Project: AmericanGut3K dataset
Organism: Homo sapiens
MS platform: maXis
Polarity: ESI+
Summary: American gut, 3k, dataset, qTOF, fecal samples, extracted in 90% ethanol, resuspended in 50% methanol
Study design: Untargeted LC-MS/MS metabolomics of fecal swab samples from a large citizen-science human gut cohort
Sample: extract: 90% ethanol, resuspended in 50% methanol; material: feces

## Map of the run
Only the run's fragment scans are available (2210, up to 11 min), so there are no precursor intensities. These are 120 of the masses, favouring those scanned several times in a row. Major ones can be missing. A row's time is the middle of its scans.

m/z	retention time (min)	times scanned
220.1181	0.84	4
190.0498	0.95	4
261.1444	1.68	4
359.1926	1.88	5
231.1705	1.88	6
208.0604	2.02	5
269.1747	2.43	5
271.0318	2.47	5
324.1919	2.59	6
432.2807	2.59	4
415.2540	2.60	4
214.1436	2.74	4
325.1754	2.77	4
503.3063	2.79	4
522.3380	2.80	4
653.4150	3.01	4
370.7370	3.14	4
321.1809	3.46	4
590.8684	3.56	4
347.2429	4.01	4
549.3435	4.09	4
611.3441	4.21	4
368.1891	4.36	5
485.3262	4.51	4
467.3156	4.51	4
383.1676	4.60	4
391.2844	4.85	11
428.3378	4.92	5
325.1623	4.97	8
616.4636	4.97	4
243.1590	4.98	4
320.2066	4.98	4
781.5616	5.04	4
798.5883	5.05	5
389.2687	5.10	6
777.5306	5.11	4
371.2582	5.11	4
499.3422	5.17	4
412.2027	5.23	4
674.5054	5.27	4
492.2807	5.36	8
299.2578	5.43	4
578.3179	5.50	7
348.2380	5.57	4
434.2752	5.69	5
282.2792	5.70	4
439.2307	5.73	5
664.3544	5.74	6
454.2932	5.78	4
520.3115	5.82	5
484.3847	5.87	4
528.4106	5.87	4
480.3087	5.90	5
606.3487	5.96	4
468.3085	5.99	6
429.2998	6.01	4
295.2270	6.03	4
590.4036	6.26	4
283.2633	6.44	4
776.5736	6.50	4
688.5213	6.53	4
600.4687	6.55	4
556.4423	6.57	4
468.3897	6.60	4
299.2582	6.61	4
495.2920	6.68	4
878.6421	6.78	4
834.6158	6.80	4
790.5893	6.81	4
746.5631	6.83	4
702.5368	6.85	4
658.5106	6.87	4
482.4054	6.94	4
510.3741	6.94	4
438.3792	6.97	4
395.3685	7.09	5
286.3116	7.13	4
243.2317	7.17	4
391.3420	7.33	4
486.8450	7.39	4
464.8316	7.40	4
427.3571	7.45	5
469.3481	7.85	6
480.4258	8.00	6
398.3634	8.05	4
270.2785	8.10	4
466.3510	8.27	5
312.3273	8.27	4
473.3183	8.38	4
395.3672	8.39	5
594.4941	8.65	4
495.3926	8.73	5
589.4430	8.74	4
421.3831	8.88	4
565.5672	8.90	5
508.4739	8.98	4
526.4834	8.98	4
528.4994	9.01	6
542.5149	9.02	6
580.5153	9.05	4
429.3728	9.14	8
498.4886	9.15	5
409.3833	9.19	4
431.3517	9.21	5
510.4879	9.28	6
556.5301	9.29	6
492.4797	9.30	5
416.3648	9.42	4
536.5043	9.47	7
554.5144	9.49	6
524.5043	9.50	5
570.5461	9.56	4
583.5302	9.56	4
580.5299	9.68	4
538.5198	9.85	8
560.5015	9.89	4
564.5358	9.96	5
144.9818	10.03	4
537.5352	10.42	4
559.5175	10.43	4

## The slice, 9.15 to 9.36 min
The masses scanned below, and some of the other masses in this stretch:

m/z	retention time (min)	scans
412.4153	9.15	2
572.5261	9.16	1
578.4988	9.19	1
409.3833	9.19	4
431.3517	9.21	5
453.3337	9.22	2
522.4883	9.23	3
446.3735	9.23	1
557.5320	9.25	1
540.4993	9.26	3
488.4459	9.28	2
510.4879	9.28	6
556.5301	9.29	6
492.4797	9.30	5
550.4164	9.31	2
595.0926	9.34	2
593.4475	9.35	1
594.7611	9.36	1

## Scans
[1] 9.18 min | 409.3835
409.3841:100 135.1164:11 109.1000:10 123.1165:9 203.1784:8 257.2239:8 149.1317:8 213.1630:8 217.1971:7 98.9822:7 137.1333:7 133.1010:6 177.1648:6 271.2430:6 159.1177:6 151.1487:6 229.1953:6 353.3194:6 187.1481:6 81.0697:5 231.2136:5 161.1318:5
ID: Ion formula probably C30H49+.
Fragment ions: m/z 81.0697 C6H9+; m/z 109.1000 C8H13+; m/z 123.1165 C9H15+; m/z 133.1010 C10H13+; m/z 135.1164 C10H15+; m/z 149.1317 C11H17+; m/z 151.1487 C11H19+; m/z 161.1318 C12H17+; m/z 187.1481 C14H19+; m/z 203.1784 C15H23+; m/z 213.1630 C16H21+; m/z 229.1953 C17H25+; m/z 353.3194 C26H41+; m/z 409.3841 C30H49+ precursor

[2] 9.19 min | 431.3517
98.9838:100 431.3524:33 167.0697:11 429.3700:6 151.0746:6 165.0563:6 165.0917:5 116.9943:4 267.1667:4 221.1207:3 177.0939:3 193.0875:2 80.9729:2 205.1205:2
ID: Ion formula probably C28H47O3+. This scan alone may not settle the call. Some main peaks are unassigned, so the spectrum may be mixed.

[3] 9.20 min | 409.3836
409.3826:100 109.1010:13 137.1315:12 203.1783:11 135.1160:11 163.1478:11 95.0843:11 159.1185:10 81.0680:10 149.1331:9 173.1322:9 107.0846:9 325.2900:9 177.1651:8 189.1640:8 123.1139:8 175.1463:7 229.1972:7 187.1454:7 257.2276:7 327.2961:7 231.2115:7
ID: Ion formula probably C30H49+.

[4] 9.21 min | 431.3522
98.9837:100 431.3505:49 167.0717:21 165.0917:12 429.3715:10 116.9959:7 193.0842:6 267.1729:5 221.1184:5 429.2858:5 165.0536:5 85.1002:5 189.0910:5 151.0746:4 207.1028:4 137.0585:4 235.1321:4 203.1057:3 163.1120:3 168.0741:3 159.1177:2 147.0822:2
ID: Ion formula probably C28H47O3+. This scan alone may not settle the call. Some main peaks are unassigned, so the spectrum may be mixed.

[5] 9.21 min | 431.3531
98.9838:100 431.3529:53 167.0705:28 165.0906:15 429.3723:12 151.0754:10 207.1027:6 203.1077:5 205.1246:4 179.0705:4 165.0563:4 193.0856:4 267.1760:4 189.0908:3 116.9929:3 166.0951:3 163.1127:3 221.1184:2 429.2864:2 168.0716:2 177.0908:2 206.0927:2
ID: Ion formula probably C28H47O3+. This scan alone may not settle the call. Some main peaks are unassigned, so the spectrum may be mixed.

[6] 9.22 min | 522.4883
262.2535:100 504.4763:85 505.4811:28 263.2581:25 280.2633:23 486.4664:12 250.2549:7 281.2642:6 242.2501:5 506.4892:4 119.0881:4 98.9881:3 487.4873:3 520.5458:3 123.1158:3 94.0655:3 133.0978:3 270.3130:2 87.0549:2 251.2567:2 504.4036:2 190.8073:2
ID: The ion is C33H64NO3+.

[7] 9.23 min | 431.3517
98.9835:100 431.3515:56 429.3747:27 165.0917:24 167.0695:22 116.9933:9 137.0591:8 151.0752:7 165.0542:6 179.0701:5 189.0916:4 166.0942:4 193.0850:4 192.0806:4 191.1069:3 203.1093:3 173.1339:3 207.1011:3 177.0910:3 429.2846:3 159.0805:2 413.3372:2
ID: Ion formula probably C28H47O3+. This scan alone may not settle the call. Some main peaks are unassigned, so the spectrum may be mixed.

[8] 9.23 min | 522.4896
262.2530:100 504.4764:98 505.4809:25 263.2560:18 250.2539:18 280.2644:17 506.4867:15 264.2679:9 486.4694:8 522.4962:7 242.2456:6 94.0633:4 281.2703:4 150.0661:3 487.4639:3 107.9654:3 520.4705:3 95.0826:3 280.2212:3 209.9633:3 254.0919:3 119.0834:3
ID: A weak lead: Cer 33:2;O2, C33H63NO3, [M+H]+.
Fragment ions: m/z 262.2530 C18H32N+; m/z 264.2679 C18H34N+; m/z 504.4764 C33H62NO2+

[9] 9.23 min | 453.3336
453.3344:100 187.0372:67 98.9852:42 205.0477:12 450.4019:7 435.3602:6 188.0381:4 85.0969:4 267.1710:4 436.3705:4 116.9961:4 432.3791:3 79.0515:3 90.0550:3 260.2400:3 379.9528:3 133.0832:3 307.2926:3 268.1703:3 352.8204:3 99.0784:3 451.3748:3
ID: Ion formula probably C23H50O6P+. This scan alone may not settle the call.

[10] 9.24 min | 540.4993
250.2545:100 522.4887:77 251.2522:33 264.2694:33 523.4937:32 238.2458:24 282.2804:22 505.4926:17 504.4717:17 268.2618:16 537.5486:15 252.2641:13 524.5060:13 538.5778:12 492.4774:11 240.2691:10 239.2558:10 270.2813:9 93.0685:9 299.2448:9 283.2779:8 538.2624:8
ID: The ion is C33H66NO4+. This scan alone may not settle the call.

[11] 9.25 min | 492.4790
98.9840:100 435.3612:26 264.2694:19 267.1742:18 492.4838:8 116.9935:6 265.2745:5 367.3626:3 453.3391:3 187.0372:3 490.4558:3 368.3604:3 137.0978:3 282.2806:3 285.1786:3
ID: The ion is C32H62NO2+. Some main peaks are unassigned, so the spectrum may be mixed.

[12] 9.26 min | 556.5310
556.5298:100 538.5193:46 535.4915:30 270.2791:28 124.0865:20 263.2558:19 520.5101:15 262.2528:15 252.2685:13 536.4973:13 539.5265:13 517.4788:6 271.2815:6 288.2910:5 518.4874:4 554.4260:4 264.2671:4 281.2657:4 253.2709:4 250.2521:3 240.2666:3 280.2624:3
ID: A weak lead: Cer 34:0;O3, C34H69NO4, [M+H]+. This scan alone may not settle the call.
Fragment ions: m/z 250.2521 C17H32N+; m/z 252.2685 C17H34N+; m/z 262.2528 C18H32N+; m/z 264.2671 C18H34N+; m/z 270.2791 C17H36NO+; m/z 280.2624 C18H34NO+; m/z 538.5193 C34H68NO3+; m/z 556.5298 C34H70NO4+ precursor

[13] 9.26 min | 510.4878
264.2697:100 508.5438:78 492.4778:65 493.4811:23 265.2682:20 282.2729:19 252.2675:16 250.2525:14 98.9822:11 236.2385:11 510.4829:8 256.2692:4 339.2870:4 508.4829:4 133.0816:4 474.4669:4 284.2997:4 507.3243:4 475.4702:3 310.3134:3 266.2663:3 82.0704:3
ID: The ion is C32H64NO3+. This scan alone may not settle the call.

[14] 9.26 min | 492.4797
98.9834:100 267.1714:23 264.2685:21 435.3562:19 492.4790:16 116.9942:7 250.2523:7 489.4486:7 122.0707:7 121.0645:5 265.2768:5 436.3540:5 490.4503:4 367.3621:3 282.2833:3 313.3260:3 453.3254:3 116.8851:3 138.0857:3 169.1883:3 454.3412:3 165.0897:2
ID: The ion is C32H62NO2+. Some main peaks are unassigned, so the spectrum may be mixed.

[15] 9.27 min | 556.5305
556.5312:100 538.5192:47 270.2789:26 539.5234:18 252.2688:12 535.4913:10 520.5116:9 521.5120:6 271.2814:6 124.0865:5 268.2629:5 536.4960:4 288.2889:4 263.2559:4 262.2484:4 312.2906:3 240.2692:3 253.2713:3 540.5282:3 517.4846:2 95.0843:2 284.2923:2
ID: A weak lead: Cer 34:0;O3, C34H69NO4, [M+H]+. This scan alone may not settle the call.
Fragment ions: m/z 252.2688 C17H34N+; m/z 268.2629 C17H34NO+; m/z 270.2789 C17H36NO+; m/z 288.2889 C17H38NO2+; m/z 538.5192 C34H68NO3+; m/z 556.5312 C34H70NO4+ precursor

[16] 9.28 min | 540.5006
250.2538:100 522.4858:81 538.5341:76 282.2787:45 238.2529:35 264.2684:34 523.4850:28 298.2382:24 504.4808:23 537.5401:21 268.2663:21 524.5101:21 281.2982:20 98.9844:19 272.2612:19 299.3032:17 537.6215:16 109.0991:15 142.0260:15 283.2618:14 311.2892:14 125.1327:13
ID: The ion is C33H66NO4+. This scan alone may not settle the call.

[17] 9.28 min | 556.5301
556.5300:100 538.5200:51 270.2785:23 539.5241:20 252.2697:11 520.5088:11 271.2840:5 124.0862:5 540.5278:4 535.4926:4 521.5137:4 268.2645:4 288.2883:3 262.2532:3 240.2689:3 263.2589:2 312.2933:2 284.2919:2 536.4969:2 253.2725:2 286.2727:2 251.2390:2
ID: The ion is C34H70NO4+.

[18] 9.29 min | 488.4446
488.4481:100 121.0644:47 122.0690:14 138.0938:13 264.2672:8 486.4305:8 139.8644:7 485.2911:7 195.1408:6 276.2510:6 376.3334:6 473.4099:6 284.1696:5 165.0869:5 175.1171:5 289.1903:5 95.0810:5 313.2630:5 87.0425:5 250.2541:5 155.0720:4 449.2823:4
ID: Low-mass fragments fit 121.0644 C8H9O+.

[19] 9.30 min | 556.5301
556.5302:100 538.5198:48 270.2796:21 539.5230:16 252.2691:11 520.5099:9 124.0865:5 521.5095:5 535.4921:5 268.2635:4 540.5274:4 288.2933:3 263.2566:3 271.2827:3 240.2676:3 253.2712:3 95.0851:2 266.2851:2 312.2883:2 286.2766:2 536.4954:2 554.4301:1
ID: Ion C34H70NO4+, likely [M+H]+ of C34H69NO4; structure open.

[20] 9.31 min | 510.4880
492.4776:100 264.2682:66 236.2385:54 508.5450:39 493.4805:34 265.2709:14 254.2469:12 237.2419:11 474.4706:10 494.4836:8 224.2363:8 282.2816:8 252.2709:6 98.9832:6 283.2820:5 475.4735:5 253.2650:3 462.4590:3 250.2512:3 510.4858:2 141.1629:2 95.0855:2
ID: A weak lead: Cer 32:1;O2, C32H63NO3, [M+H]+.
Fragment ions: m/z 224.2363 C15H30N+; m/z 254.2469 C16H32NO+; m/z 264.2682 C18H34N+; m/z 492.4776 C32H62NO2+; m/z 510.4858 C32H64NO3+ precursor

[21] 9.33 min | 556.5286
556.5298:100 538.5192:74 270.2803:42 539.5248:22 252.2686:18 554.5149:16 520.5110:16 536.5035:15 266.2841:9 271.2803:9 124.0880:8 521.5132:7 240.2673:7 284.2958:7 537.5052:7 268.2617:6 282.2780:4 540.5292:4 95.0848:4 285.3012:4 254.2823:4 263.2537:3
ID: Ion C34H70NO4+, likely [M+H]+ of C34H69NO4; structure open.

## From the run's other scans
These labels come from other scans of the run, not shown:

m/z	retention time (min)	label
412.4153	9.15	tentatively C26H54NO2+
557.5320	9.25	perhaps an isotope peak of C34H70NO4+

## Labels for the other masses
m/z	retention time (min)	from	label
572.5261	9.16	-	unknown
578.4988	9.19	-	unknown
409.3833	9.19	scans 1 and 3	tentatively C30H49+
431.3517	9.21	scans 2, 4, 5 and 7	tentatively C28H47O3+ (the spectrum may be mixed)
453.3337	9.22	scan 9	tentatively C23H50O6P+
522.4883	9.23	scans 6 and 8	tentatively Cer 33:2;O2, C33H63NO3 [M+H]+
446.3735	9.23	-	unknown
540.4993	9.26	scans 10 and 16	probably C33H66NO4+
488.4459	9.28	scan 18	unknown
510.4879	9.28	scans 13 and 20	tentatively Cer 32:1;O2, C32H63NO3 [M+H]+
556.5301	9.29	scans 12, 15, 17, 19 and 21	tentatively Cer 34:0;O3, C34H69NO4 [M+H]+
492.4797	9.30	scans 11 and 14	probably C32H62NO2+ (the spectrum may be mixed)
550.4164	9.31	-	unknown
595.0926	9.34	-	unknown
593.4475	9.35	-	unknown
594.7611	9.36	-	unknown